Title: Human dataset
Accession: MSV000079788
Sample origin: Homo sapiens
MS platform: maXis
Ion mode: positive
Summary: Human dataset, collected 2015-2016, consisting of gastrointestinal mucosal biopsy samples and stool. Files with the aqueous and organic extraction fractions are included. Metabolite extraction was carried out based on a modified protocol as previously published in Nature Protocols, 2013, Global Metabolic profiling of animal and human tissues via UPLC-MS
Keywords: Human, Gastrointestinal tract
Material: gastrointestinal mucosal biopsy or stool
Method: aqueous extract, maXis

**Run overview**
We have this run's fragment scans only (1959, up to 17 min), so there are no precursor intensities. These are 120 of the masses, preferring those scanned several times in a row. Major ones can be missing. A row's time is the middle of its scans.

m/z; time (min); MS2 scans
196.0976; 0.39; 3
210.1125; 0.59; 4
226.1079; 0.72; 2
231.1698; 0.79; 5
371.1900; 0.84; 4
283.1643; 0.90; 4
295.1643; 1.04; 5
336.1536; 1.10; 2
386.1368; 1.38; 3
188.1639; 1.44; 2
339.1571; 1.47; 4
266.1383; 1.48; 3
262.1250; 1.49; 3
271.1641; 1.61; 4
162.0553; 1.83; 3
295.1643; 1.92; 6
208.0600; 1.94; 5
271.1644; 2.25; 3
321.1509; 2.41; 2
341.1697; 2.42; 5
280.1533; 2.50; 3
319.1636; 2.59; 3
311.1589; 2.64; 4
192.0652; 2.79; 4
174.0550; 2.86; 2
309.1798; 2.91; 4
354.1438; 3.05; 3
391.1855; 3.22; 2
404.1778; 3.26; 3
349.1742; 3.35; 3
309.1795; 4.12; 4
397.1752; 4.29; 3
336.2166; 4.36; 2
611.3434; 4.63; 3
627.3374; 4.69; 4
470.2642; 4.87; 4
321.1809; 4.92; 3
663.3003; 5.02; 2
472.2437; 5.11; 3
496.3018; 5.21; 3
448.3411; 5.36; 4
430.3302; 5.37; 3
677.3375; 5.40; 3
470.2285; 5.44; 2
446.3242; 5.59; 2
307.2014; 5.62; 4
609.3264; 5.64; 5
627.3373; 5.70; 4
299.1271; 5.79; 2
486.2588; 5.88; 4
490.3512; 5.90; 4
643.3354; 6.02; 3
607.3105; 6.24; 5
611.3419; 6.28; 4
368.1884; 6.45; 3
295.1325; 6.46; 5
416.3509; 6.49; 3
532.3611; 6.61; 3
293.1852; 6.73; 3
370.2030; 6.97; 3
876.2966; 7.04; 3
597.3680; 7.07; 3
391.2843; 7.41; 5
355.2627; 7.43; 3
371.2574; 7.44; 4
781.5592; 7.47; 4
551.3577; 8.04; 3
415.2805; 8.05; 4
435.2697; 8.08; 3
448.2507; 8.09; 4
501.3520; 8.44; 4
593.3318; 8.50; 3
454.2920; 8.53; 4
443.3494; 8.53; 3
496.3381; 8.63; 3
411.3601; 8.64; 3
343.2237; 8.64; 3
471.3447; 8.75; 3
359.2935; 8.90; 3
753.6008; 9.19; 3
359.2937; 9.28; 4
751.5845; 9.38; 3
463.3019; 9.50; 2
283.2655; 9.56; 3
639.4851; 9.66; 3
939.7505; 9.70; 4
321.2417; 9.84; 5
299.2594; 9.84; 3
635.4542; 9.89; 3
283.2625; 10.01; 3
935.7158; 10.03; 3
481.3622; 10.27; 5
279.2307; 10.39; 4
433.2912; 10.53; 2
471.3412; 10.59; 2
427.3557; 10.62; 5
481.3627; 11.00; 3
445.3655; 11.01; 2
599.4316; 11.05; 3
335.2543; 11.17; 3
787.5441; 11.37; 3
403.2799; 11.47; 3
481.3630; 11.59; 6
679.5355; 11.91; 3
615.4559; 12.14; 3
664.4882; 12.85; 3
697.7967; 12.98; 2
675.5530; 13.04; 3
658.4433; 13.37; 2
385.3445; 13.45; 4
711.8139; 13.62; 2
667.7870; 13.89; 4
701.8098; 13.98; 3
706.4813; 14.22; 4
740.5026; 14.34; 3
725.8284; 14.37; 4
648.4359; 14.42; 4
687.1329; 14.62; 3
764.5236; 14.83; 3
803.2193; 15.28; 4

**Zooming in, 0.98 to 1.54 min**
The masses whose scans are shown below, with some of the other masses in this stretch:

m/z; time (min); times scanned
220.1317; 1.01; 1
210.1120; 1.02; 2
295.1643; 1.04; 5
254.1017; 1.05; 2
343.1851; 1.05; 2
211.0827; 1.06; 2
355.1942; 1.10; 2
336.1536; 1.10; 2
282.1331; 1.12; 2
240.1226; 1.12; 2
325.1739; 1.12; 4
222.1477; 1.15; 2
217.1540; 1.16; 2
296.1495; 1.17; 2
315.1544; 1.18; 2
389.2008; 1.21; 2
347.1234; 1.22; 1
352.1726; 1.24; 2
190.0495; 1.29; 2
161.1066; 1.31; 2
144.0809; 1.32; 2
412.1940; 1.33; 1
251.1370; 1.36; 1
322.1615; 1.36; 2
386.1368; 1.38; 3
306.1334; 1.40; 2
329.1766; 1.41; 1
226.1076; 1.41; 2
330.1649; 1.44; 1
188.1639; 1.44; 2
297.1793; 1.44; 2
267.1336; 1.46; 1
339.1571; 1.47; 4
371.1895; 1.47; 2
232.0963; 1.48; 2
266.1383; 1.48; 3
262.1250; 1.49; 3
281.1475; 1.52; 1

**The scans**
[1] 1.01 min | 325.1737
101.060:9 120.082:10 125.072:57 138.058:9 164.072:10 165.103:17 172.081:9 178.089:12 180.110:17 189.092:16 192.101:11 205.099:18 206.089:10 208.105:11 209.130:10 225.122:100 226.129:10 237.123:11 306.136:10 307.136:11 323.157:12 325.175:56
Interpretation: Tentative composition C16H25N2O5+. This scan alone may not settle the call. (p = 0.57).
Annotated peaks: 325.175 C16H25N2O5+ precursor; 237.123 C12H17N2O3+ (C4H8O2 lost); 225.122 C11H17N2O3+ (C5H8O2 lost); 192.101 C11H14NO2+ (C5H11NO3 lost); 165.103 C9H13N2O+ (C7H12O4 lost); 125.072 C6H9N2O+; 101.060 C5H9O2+

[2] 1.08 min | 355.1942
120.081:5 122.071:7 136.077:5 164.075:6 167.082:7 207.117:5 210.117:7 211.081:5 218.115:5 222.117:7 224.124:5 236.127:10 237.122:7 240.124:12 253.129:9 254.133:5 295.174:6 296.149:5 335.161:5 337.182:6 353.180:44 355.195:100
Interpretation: Losses from the precursor: C2H4O2 to 295.174. Fragments with one fitting formula: 122.071 C6H8N3+, 120.081 C8H10N+.

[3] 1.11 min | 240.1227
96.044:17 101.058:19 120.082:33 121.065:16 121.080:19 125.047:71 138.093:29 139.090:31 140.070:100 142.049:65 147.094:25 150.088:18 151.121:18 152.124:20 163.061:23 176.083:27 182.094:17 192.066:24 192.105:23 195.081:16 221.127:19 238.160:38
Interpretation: Tentative composition C12H18NO4+.

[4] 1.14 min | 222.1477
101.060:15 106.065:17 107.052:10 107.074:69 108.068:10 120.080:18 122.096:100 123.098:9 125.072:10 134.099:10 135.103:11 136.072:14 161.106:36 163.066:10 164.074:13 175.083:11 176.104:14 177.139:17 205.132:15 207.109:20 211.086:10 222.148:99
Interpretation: Composition C13H20NO2+; not identified further. (p = 0.96).
Annotated peaks: 222.148 C13H20NO2+ precursor; 135.103 C9H13N+•; 122.096 C8H12N+ (C5H8O2 lost); 120.080 C8H10N+ (C5H10O2 lost); 107.074 C7H9N+•; 106.065 C7H8N+ (C6H12O2 lost); 101.060 C5H9O2+ (C8H11N lost)

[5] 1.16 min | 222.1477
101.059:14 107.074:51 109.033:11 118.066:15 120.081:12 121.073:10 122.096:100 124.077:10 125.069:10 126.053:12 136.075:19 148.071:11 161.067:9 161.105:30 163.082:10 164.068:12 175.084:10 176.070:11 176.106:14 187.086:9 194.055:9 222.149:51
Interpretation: Composition C13H20NO2+; not identified further.

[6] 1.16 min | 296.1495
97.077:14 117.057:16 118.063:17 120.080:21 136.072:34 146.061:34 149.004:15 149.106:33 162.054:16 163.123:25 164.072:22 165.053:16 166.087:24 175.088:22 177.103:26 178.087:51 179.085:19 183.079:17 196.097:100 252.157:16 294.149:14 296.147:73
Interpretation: Tentative composition C15H22NO5+. This scan alone may not settle the call.

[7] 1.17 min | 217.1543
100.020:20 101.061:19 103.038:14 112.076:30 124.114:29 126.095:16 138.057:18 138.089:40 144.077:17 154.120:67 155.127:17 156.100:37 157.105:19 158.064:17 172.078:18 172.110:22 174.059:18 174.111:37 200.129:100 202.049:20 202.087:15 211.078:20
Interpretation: Likely formula C10H20N2O3 ([M+H]+, ion C10H21N2O3+). Some main peaks are unassigned, so the spectrum may be mixed.

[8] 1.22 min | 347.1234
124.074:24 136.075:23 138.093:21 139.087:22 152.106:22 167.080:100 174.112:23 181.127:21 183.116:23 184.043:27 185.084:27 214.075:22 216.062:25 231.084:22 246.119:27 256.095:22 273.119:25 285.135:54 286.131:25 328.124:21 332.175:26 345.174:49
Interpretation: Fragments with one fitting formula: 139.087 C7H11N2O+.

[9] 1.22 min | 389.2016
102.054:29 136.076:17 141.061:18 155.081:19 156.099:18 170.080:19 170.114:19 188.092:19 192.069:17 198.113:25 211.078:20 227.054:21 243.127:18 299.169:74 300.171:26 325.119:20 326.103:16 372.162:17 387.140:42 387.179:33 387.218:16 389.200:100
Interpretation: Fragments with one fitting formula: 136.076 C8H10NO+, 102.054 C4H8NO2+. Possible markers: 136.076 (tyrosine immonium).

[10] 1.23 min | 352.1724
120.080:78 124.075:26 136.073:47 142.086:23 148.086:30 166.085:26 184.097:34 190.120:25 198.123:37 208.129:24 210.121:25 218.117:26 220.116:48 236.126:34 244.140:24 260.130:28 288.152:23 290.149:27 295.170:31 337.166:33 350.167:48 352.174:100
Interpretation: Losses from the precursor: C6H10O5 to 190.120. Fragments with one fitting formula: 120.080 C8H10N+. Possible markers: 120.080 (phenylalanine immonium).

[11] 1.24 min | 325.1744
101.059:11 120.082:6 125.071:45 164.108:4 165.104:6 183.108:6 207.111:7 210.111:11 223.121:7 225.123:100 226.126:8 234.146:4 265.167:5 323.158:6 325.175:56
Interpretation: Tentative composition C16H25N2O5+. (p = 0.59).
Annotated peaks: 325.175 C16H25N2O5+ precursor; 225.123 C11H17N2O3+ (C5H8O2 lost); 125.071 C6H9N2O+; 101.059 C5H9O2+

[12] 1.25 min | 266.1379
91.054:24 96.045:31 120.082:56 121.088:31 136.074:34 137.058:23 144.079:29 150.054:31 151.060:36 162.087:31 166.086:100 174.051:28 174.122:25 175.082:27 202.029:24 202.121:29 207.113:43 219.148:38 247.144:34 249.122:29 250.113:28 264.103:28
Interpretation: Tentative composition C14H20NO4+. Some main peaks are unassigned, so the spectrum may be mixed.

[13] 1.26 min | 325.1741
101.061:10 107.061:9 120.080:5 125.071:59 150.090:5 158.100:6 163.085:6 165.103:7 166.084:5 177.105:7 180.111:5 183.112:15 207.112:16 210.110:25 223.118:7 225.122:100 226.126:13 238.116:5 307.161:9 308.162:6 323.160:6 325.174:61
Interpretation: Likely formula C16H24N2O5 ([M+H]+, ion C16H25N2O5+). (p = 0.79).
Annotated peaks: 325.174 C16H25N2O5+ precursor; 225.122 C11H17N2O3+ (C5H8O2 lost); 207.112 C11H15N2O2+ (C5H10O3 lost); 183.112 C9H15N2O2+ (C7H10O3 lost); 165.103 C9H13N2O+ (C7H12O4 lost); 125.071 C6H9N2O+; 120.080 C8H10N+

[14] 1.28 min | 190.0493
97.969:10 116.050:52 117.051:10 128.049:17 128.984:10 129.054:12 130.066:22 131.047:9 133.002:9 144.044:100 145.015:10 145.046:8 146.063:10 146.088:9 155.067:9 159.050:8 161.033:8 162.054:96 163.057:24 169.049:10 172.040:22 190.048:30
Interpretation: Composition C10H8NO3+; not identified further. (p = 1.00).
Annotated peaks: 190.048 C10H8NO3+ precursor; 172.040 C10H6NO2+ (H2O lost); 144.044 C9H6NO+ (CH2O2 lost); 128.049 C9H6N+ (CH2O3 lost); 116.050 C8H6N+ (C2H2O3 lost)
Possible structures for C10H7NO3 [M+H]+ (probability): Kynurenic acid, O=C(O)c1cc(=O)c2ccccc2[nH]1 35%; O=Cc1ccnc2c(O)c(O)ccc12 (in silico) 3%; not listed 62%

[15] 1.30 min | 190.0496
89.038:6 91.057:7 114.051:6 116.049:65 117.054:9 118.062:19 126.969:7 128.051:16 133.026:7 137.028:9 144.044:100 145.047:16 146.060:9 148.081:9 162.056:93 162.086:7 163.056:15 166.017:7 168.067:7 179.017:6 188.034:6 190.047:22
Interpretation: Composition C10H8NO3+; not identified further. This scan alone may not settle the call. (p = 0.98).
Annotated peaks: 162.056 C9H8NO2+ (CO lost); 146.060 C9H8NO+ (CO2 lost); 144.044 C9H6NO+ (CH2O2 lost); 116.049 C8H6N+ (C2H2O3 lost); 89.038 C7H5+ (C3H3NO3 lost)
Possible structures for C10H7NO3 [M+H]+ (probability): Kynurenic acid, O=C(O)c1cc(=O)c2ccccc2[nH]1 32%; O=Cc1ccnc2c(O)c(O)ccc12 (in silico) 3%; not listed 65%

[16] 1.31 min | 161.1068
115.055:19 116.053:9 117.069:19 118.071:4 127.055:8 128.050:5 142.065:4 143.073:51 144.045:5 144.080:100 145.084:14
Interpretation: [M+H]+ of C10H12N2, probably Tryptamine, NCCc1c[nH]c2ccccc12. (p = 0.82). Likely class: Indoles and derivatives.
Annotated peaks: 144.080 C10H10N+ (NH3 lost); 143.073 C10H9N+•
Possible structures for C10H12N2 [M+H]+ (probability): Tryptamine, NCCc1c[nH]c2ccccc12 82%; not listed 18%

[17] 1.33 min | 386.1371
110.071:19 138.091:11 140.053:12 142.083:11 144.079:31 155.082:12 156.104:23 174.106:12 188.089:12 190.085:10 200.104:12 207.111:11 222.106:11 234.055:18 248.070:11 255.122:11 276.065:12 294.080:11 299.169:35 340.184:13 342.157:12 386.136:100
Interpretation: Fragments with one fitting formula: 155.082 C7H11N2O2+, 110.071 C5H8N3+. Possible markers: 110.071 (histidine immonium).

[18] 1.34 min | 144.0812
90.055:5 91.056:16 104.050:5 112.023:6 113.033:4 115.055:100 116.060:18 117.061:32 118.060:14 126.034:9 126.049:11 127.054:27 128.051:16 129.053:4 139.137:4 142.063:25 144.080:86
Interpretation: Tentative composition C10H10N+. This scan alone may not settle the call.

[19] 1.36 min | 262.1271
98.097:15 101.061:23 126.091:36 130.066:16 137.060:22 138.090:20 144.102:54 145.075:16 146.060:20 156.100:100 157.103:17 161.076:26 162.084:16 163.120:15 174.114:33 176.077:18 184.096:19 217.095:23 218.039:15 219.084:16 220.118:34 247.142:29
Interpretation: Losses from the precursor: C2H2O to 220.118. Fragments with one fitting formula: 144.102 C7H14NO2+, 126.091 C7H12NO+.

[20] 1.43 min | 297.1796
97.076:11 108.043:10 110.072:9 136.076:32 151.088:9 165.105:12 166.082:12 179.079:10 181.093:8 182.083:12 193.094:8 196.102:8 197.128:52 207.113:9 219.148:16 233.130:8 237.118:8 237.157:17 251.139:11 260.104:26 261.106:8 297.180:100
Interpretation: Tentative composition C15H25N2O4+.

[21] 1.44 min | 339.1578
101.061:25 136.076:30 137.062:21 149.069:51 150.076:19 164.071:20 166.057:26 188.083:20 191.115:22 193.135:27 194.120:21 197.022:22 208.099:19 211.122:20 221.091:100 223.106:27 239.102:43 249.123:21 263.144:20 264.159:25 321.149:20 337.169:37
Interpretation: Ranked ion formulas (unconfirmed): C13H27N2O6S+ 0.11. Losses from the precursor: H2O to 321.149. Fragments with one fitting formula: 136.076 C8H10NO+. Possible markers: 136.076 (tyrosine immonium).

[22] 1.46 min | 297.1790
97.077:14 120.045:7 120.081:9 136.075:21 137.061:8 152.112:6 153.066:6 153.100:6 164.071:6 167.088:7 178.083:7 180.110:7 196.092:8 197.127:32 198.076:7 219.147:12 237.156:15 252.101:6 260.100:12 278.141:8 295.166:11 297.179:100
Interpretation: Fragments with one fitting formula: 97.077 C5H9N2+.

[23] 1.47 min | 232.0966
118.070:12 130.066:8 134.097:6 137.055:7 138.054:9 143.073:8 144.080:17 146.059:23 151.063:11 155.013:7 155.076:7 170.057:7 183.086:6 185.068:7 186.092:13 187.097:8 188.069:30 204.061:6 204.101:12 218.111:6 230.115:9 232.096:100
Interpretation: Tentative composition C13H14NO3+.

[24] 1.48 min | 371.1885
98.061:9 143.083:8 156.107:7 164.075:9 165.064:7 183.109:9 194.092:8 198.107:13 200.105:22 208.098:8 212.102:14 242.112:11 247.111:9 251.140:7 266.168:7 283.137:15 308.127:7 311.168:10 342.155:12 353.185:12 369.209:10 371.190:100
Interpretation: Losses from the precursor: C2H4O2 to 311.168.

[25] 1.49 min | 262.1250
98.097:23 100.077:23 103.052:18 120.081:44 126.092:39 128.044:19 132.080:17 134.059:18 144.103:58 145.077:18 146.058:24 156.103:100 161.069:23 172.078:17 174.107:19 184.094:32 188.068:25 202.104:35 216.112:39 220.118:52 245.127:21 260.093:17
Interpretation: Losses from the precursor: C2H4O2 to 202.104. Fragments with one fitting formula: 132.080 C9H10N+, 126.092 C7H12NO+, 120.081 C8H10N+, 98.097 C6H12N+. Possible markers: 120.081 (phenylalanine immonium).

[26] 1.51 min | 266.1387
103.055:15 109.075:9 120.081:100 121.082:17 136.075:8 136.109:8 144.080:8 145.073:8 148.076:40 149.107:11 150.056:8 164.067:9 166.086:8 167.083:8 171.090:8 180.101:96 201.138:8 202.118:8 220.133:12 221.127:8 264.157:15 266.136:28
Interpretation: Tentative composition C14H20NO4+. (p = 0.83).
Annotated peaks: 266.136 C14H20NO4+ precursor; 220.133 C13H18NO2+ (CH2O2 lost); 180.101 C10H14NO2+ (C4H6O2 lost); 166.086 C9H12NO2+ (C5H8O2 lost); 148.076 C9H10NO+ (C5H10O3 lost); 144.080 C10H10N+ (C4H10O4 lost); 136.075 C8H10NO+ (C6H10O3 lost); 120.081 C8H10N+ (C6H10O4 lost)

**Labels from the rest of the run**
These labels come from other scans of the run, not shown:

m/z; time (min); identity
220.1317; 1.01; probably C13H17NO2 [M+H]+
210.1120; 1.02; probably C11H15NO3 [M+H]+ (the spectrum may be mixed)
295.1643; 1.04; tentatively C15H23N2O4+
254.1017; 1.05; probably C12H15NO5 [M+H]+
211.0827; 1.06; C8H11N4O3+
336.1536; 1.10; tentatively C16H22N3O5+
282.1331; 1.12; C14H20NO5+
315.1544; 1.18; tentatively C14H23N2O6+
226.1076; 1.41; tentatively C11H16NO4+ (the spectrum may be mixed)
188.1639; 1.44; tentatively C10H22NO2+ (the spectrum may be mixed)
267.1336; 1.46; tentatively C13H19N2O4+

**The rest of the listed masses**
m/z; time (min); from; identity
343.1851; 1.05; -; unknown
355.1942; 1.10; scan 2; unknown
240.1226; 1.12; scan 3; tentatively C12H18NO4+
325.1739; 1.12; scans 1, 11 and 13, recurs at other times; probably C16H24N2O5 [M+H]+ (perhaps background, or a peak's tail)
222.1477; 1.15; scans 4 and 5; C13H20NO2+
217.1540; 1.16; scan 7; probably C10H20N2O3 [M+H]+ (the spectrum may be mixed)
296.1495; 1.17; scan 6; tentatively C15H22NO5+
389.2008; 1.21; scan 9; unknown
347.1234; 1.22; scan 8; unknown
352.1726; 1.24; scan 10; unknown
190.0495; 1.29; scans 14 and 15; C10H8NO3+
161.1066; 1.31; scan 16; likely Tryptamine, C10H12N2 [M+H]+
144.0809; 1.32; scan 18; tentatively C10H10N+
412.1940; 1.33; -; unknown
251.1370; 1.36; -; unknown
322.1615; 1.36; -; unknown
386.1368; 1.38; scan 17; unknown
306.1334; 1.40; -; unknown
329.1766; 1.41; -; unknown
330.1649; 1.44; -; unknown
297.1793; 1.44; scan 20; tentatively C15H25N2O4+
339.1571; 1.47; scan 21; unknown
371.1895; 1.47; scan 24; unknown
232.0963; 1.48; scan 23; tentatively C13H14NO3+
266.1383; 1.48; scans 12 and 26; tentatively C14H20NO4+ (the spectrum may be mixed)
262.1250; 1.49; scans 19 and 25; unknown
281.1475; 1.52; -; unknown